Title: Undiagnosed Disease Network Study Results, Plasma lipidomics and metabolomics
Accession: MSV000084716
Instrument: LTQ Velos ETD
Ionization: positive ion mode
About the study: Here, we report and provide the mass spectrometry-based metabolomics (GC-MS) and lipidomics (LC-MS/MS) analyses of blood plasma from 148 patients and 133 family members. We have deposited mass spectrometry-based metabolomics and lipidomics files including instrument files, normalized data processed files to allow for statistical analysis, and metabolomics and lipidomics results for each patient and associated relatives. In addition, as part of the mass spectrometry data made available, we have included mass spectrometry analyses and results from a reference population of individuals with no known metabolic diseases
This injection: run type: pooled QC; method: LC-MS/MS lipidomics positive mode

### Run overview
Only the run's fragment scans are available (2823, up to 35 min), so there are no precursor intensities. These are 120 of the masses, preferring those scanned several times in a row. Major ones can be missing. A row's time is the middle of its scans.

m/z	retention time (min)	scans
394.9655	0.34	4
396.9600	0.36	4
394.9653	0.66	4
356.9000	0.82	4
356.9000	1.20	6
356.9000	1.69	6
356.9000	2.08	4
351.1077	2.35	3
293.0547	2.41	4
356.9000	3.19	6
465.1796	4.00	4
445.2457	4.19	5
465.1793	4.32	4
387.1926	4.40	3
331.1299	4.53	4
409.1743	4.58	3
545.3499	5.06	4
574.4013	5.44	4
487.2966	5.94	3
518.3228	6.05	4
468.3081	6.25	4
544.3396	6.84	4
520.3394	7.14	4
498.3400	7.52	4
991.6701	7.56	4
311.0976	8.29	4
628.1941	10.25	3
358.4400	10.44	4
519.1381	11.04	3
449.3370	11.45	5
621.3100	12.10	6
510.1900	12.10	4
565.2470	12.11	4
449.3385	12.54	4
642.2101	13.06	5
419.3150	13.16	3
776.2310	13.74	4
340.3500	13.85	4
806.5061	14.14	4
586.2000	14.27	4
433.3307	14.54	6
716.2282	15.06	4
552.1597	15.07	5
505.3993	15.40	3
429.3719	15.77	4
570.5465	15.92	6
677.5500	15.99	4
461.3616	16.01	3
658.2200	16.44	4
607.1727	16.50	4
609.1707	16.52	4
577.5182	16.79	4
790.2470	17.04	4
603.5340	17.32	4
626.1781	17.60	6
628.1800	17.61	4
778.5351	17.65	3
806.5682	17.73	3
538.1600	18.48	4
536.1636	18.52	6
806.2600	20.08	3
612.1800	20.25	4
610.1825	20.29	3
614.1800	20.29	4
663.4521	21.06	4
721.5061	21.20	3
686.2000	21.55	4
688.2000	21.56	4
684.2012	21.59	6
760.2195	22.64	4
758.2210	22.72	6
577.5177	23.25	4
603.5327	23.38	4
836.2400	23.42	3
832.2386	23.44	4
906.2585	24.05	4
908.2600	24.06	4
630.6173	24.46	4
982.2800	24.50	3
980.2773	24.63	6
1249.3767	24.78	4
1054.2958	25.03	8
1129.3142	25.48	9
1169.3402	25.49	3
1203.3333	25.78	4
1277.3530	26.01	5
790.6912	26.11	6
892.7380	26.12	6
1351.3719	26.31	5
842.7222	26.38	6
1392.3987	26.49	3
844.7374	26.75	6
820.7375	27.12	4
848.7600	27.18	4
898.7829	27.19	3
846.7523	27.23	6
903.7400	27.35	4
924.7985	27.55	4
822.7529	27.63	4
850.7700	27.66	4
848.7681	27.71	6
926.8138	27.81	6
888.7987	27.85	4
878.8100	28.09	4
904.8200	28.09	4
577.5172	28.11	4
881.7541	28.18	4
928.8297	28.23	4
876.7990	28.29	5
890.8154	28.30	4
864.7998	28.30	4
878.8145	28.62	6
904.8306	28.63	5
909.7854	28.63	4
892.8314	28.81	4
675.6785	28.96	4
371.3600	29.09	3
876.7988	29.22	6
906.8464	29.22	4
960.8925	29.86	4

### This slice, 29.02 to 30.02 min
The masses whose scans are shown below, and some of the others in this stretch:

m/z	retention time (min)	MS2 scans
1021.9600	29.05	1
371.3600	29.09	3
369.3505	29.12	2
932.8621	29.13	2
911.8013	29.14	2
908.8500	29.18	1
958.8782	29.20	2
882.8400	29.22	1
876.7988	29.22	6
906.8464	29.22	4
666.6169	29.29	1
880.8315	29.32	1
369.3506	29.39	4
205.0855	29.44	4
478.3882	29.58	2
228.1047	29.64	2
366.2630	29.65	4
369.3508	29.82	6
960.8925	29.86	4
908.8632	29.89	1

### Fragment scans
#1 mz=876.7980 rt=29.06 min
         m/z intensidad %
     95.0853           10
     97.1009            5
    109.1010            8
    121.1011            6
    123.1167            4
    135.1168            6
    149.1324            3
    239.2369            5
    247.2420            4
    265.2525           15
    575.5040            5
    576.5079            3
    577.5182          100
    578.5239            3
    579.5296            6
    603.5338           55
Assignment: Lipid: TG 52:2 (C55H102O6, [M+NH4]+).
Peaks: 603.5338: C39H71O4+ | 577.5182: C37H69O4+ | 575.5040: C37H67O4+ | 265.2525: C18H33O+ | 247.2420: C18H31+ | 239.2369: C16H31O+ | 135.1168: C10H15+ | 123.1167: C9H15+ | 121.1011: C9H13+ | 109.1010: C8H13+ | 97.1009: C7H13+ | 95.0853: C7H11+

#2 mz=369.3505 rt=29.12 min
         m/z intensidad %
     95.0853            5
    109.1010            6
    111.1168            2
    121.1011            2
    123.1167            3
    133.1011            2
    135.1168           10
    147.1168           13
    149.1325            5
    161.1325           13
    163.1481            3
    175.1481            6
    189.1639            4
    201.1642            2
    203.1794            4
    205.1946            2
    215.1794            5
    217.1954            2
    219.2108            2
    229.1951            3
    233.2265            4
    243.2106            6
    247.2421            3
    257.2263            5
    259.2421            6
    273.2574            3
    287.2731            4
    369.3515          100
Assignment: Composition C27H45+; not identified further. Likely class: Steroids and steroid derivatives.
Peaks: 369.3515: C27H45+ (precursor) | 287.2731: C21H35+ (loss of C6H10) | 273.2574: C20H33+ (loss of C7H12) | 259.2421: C19H31+ (loss of C8H14) | 257.2263: C19H29+ (loss of C8H16) | 247.2421: C18H31+ (loss of C9H14) | 243.2106: C18H27+ (loss of C9H18) | 233.2265: C17H29+ (loss of C10H16) | 229.1951: C17H25+ (loss of C10H20) | 219.2108: C16H27+ (loss of C11H18) | 217.1954: C16H25+ (loss of C11H20) | 215.1794: C16H23+ (loss of C11H22) | 205.1946: C15H25+ (loss of C12H20) | 203.1794: C15H23+ (loss of C12H22) | 201.1642: C15H21+ (loss of C12H24) | 189.1639: C14H21+ (loss of C13H24) | 175.1481: C13H19+ (loss of C14H26) | 163.1481: C12H19+ | 161.1325: C12H17+ | 149.1325: C11H17+ | 147.1168: C11H15+ | 135.1168: C10H15+ | 133.1011: C10H13+ | 123.1167: C9H15+ | 121.1011: C9H13+ | 111.1168: C8H15+ | 109.1010: C8H13+ | 95.0853: C7H11+

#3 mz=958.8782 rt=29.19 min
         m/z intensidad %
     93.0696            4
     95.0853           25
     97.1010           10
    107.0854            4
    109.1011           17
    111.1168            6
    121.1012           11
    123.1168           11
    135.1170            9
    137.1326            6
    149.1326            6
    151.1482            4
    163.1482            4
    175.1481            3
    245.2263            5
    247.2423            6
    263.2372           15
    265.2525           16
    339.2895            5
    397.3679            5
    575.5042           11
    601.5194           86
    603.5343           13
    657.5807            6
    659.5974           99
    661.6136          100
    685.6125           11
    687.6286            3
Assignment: Lipid: TG 58:3 (C61H112O6, [M+NH4]+). Sum composition; the individual chains are not resolved.
Peaks: 685.6125: C45H81O4+ | 661.6136: C43H81O4+ | 659.5974: C43H79O4+ | 657.5807: C43H77O4+ | 603.5343: C39H71O4+ | 601.5194: C39H69O4+ | 575.5042: C37H67O4+ | 397.3679: C25H49O3+ | 339.2895: C21H39O3+ | 265.2525: C18H33O+ | 263.2372: C18H31O+ | 247.2423: C18H31+ | 245.2263: C18H29+ | 163.1482: C12H19+ | 151.1482: C11H19+ | 149.1326: C11H17+ | 137.1326: C10H17+ | 135.1170: C10H15+ | 123.1168: C9H15+ | 121.1012: C9H13+ | 111.1168: C8H15+ | 109.1011: C8H13+ | 107.0854: C8H11+ | 97.1010: C7H13+ | 95.0853: C7H11+ | 93.0696: C7H9+

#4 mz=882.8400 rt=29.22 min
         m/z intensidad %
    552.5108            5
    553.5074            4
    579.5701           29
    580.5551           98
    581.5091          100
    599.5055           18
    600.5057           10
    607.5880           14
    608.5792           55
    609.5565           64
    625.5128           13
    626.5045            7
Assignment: Ion formula probably C55H110NO6+. What was isolated is the M+2 isotope of that ion.

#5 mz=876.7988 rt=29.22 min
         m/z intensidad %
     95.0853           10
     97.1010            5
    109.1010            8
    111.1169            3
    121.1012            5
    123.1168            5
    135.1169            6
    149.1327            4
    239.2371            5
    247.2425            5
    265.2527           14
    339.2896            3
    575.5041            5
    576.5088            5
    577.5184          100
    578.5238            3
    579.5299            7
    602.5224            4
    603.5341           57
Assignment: Level 3: TG 52:2 | C55H102O6 | [M+NH4]+.
Peaks: 603.5341: C39H71O4+ | 577.5184: C37H69O4+ | 575.5041: C37H67O4+ | 265.2527: C18H33O+ | 247.2425: C18H31+ | 239.2371: C16H31O+ | 135.1169: C10H15+ | 123.1168: C9H15+ | 121.1012: C9H13+ | 109.1010: C8H13+ | 97.1010: C7H13+ | 95.0853: C7H11+

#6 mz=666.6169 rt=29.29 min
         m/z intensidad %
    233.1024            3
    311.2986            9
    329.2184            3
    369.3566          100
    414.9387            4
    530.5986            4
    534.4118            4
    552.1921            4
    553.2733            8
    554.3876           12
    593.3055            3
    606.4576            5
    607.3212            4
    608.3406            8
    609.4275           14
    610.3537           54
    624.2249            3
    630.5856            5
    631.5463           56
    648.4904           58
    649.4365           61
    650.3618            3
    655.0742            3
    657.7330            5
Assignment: Ion formula probably C45H80NO2+. Much of the strong signal is not assigned to this ion.

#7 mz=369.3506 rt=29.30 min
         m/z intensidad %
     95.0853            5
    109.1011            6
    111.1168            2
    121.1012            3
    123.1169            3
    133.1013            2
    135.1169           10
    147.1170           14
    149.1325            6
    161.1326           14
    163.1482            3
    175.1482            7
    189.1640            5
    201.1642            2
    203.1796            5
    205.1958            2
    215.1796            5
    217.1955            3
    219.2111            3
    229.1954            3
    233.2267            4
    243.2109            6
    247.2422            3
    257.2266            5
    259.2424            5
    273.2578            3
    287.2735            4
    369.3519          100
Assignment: Composition C27H45+; not identified further. Likely class: Steroids and steroid derivatives. May be an in-source fragment.
Peaks: 369.3519: C27H45+ (precursor) | 287.2735: C21H35+ (loss of C6H10) | 273.2578: C20H33+ (loss of C7H12) | 259.2424: C19H31+ (loss of C8H14) | 257.2266: C19H29+ (loss of C8H16) | 247.2422: C18H31+ (loss of C9H14) | 243.2109: C18H27+ (loss of C9H18) | 233.2267: C17H29+ (loss of C10H16) | 229.1954: C17H25+ (loss of C10H20) | 219.2111: C16H27+ (loss of C11H18) | 217.1955: C16H25+ (loss of C11H20) | 215.1796: C16H23+ (loss of C11H22) | 205.1958: C15H25+ (loss of C12H20) | 203.1796: C15H23+ (loss of C12H22) | 201.1642: C15H21+ (loss of C12H24) | 189.1640: C14H21+ (loss of C13H24) | 175.1482: C13H19+ (loss of C14H26) | 163.1482: C12H19+ | 161.1326: C12H17+ | 149.1325: C11H17+ | 147.1170: C11H15+ | 135.1169: C10H15+ | 133.1013: C10H13+ | 123.1169: C9H15+ | 121.1012: C9H13+ | 111.1168: C8H15+ | 109.1011: C8H13+ | 95.0853: C7H11+

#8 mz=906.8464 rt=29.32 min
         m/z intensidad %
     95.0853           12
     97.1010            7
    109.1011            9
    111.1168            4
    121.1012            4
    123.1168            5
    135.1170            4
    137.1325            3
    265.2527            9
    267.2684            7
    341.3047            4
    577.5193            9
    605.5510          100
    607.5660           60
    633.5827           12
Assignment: triacylglycerol; TG 54:1; C57H108O6; [M+NH4]+.
Peaks: 633.5827: C41H77O4+ | 607.5660: C39H75O4+ | 605.5510: C39H73O4+ | 577.5193: C37H69O4+ | 341.3047: C21H41O3+ | 267.2684: C18H35O+ | 265.2527: C18H33O+ | 123.1168: C9H15+ | 121.1012: C9H13+ | 109.1011: C8H13+ | 97.1010: C7H13+ | 95.0853: C7H11+

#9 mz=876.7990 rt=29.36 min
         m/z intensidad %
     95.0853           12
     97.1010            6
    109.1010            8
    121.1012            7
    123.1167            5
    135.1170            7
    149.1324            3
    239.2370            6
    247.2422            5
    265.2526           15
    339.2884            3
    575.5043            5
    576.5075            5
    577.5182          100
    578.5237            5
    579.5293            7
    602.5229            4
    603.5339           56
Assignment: Lipid: TG 52:2 (C55H102O6, [M+NH4]+).
Peaks: 603.5339: C39H71O4+ | 577.5182: C37H69O4+ | 575.5043: C37H67O4+ | 265.2526: C18H33O+ | 247.2422: C18H31+ | 239.2370: C16H31O+ | 135.1170: C10H15+ | 123.1167: C9H15+ | 121.1012: C9H13+ | 109.1010: C8H13+ | 97.1010: C7H13+ | 95.0853: C7H11+

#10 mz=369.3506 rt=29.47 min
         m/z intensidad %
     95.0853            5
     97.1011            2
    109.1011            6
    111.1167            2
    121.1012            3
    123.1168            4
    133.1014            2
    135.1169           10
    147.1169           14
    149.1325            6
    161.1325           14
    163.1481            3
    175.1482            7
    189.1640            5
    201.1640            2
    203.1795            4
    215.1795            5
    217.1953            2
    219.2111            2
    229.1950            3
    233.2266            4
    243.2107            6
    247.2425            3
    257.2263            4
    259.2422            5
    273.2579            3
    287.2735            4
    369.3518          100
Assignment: Composition C27H45+; not identified further. Likely class: Steroids and steroid derivatives.
Peaks: 369.3518: C27H45+ (precursor) | 287.2735: C21H35+ (loss of C6H10) | 273.2579: C20H33+ (loss of C7H12) | 259.2422: C19H31+ (loss of C8H14) | 257.2263: C19H29+ (loss of C8H16) | 247.2425: C18H31+ (loss of C9H14) | 243.2107: C18H27+ (loss of C9H18) | 233.2266: C17H29+ (loss of C10H16) | 229.1950: C17H25+ (loss of C10H20) | 219.2111: C16H27+ (loss of C11H18) | 217.1953: C16H25+ (loss of C11H20) | 215.1795: C16H23+ (loss of C11H22) | 203.1795: C15H23+ (loss of C12H22) | 201.1640: C15H21+ (loss of C12H24) | 189.1640: C14H21+ (loss of C13H24) | 175.1482: C13H19+ (loss of C14H26) | 163.1481: C12H19+ | 161.1325: C12H17+ | 149.1325: C11H17+ | 147.1169: C11H15+ | 135.1169: C10H15+ | 133.1014: C10H13+ | 123.1168: C9H15+ | 121.1012: C9H13+ | 111.1167: C8H15+ | 109.1011: C8H13+ | 97.1011: C7H13+ | 95.0853: C7H11+

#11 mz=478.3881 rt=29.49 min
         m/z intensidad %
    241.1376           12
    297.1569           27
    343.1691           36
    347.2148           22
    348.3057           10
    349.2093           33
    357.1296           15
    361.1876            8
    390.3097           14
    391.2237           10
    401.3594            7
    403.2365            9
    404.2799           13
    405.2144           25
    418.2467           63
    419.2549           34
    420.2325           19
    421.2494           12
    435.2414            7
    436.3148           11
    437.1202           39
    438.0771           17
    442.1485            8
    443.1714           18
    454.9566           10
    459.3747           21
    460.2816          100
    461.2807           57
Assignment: Ion formula probably C29H52NO4+. Much of the strong signal is not assigned to this ion.

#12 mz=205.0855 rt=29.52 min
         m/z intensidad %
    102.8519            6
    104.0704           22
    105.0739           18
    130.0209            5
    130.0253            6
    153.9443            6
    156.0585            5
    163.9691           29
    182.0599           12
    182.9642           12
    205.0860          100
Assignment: Ion formula probably C12H13O3+. This scan alone may not settle the call.

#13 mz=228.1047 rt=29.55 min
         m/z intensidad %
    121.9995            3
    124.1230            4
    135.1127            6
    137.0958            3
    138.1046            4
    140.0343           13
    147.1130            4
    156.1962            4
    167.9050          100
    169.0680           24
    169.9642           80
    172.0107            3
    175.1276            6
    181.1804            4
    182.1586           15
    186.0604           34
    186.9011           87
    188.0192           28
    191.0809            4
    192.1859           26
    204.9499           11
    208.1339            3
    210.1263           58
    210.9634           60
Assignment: By mass alone: 135.1127 C5H15N2O2+. No formula scored well. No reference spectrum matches.

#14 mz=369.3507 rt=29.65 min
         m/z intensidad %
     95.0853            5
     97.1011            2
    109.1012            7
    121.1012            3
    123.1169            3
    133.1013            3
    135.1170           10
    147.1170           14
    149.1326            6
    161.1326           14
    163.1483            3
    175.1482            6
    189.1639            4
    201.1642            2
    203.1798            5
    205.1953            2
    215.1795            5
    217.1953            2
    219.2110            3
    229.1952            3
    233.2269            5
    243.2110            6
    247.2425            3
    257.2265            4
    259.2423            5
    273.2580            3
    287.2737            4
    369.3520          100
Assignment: Composition C27H45+; not identified further. Likely class: Steroids and steroid derivatives.
Peaks: 369.3520: C27H45+ (precursor) | 287.2737: C21H35+ (loss of C6H10) | 273.2580: C20H33+ (loss of C7H12) | 259.2423: C19H31+ (loss of C8H14) | 257.2265: C19H29+ (loss of C8H16) | 247.2425: C18H31+ (loss of C9H14) | 243.2110: C18H27+ (loss of C9H18) | 233.2269: C17H29+ (loss of C10H16) | 229.1952: C17H25+ (loss of C10H20) | 219.2110: C16H27+ (loss of C11H18) | 217.1953: C16H25+ (loss of C11H20) | 215.1795: C16H23+ (loss of C11H22) | 205.1953: C15H25+ (loss of C12H20) | 203.1798: C15H23+ (loss of C12H22) | 201.1642: C15H21+ (loss of C12H24) | 189.1639: C14H21+ (loss of C13H24) | 175.1482: C13H19+ (loss of C14H26) | 163.1483: C12H19+ | 161.1326: C12H17+ | 149.1326: C11H17+ | 147.1170: C11H15+ | 135.1170: C10H15+ | 133.1013: C10H13+ | 123.1169: C9H15+ | 121.1012: C9H13+ | 109.1012: C8H13+ | 97.1011: C7H13+ | 95.0853: C7H11+

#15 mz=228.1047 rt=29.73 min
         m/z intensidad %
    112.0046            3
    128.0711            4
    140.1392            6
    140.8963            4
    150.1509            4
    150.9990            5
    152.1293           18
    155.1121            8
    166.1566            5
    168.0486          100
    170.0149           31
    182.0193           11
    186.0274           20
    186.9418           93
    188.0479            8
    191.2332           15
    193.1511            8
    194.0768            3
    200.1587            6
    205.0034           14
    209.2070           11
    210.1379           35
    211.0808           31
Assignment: Ion formula probably C11H18NO2S+. Much of the strong signal is not assigned to this ion.

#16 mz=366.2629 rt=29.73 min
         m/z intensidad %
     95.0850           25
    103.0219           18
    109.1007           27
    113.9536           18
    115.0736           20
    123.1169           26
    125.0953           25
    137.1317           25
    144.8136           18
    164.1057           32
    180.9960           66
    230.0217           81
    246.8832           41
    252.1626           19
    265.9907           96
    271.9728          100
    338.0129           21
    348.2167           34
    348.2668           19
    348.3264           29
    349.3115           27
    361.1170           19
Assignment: Ion formula probably C21H36NO4+.

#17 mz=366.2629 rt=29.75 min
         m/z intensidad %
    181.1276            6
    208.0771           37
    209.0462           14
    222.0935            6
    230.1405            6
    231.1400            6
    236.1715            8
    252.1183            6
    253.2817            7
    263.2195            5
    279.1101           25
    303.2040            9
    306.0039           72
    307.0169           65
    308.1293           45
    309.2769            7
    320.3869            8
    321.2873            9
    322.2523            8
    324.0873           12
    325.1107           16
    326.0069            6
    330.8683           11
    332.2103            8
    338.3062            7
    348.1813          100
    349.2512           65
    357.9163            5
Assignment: Ion formula probably C21H36NO4+. This scan alone may not settle the call. Much of the strong signal is not assigned to this ion.

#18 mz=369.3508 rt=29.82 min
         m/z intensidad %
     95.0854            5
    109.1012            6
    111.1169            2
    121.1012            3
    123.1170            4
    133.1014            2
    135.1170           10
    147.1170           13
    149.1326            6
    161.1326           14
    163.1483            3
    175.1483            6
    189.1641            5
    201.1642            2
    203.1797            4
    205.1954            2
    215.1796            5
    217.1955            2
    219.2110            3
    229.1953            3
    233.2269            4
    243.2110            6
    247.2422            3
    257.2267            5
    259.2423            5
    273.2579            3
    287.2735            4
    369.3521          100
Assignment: Composition C27H45+; not identified further. Likely class: Steroids and steroid derivatives.
Peaks: 369.3521: C27H45+ (precursor) | 287.2735: C21H35+ (loss of C6H10) | 273.2579: C20H33+ (loss of C7H12) | 259.2423: C19H31+ (loss of C8H14) | 257.2267: C19H29+ (loss of C8H16) | 247.2422: C18H31+ (loss of C9H14) | 243.2110: C18H27+ (loss of C9H18) | 233.2269: C17H29+ (loss of C10H16) | 229.1953: C17H25+ (loss of C10H20) | 219.2110: C16H27+ (loss of C11H18) | 217.1955: C16H25+ (loss of C11H20) | 215.1796: C16H23+ (loss of C11H22) | 205.1954: C15H25+ (loss of C12H20) | 203.1797: C15H23+ (loss of C12H22) | 201.1642: C15H21+ (loss of C12H24) | 189.1641: C14H21+ (loss of C13H24) | 175.1483: C13H19+ (loss of C14H26) | 163.1483: C12H19+ | 161.1326: C12H17+ | 149.1326: C11H17+ | 147.1170: C11H15+ | 135.1170: C10H15+ | 133.1014: C10H13+ | 123.1170: C9H15+ | 121.1012: C9H13+ | 111.1169: C8H15+ | 109.1012: C8H13+ | 95.0854: C7H11+

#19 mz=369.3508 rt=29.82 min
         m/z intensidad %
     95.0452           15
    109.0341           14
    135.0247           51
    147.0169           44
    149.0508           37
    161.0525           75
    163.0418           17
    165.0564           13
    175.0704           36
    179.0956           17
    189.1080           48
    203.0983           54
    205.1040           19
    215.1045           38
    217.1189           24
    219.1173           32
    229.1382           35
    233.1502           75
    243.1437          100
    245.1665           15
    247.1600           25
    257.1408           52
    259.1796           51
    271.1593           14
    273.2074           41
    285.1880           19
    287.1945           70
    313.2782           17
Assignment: Composition C27H45+; not identified further. This scan alone may not settle the call. Much of the strong signal is not assigned to this ion.

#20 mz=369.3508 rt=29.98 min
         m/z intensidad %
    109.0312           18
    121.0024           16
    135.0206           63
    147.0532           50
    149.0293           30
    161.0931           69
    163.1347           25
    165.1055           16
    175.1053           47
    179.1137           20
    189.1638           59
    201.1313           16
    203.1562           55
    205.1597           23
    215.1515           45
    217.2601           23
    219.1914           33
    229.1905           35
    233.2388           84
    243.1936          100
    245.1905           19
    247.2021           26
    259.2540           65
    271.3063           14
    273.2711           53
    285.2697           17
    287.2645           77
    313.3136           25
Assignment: Composition C27H45+; not identified further. This scan alone may not settle the call. Much of the strong signal is not assigned to this ion.

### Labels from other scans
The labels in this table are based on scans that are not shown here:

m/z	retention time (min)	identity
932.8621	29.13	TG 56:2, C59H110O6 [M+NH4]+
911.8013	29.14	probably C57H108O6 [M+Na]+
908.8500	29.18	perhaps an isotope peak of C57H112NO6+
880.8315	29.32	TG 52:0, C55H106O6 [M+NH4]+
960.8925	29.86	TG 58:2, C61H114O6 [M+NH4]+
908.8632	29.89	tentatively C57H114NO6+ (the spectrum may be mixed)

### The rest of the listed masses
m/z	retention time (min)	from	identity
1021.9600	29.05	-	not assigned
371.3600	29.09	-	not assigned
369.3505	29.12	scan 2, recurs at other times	C27H45+ (perhaps background, or a peak's tail)
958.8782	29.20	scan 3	TG 58:3, C61H112O6 [M+NH4]+
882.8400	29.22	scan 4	perhaps an isotope peak of C55H110NO6+
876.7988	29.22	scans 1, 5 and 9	TG 52:2, C55H102O6 [M+NH4]+
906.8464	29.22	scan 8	TG 54:1, C57H108O6 [M+NH4]+
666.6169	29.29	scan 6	tentatively C45H80NO2+ (the spectrum may be mixed)
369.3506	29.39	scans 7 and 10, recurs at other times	C27H45+ (perhaps background, or a peak's tail)
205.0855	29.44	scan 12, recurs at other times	tentatively C12H13O3+ (perhaps background, or a peak's tail)
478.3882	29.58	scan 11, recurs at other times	tentatively C29H52NO4+ (the spectrum may be mixed) (perhaps background, or a peak's tail)
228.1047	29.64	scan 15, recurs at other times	tentatively C11H18NO2S+ (the spectrum may be mixed) (perhaps background, or a peak's tail)
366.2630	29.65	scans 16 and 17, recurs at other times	tentatively C21H36NO4+ (perhaps background, or a peak's tail)
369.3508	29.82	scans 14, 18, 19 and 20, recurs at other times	C27H45+ (perhaps background, or a peak's tail)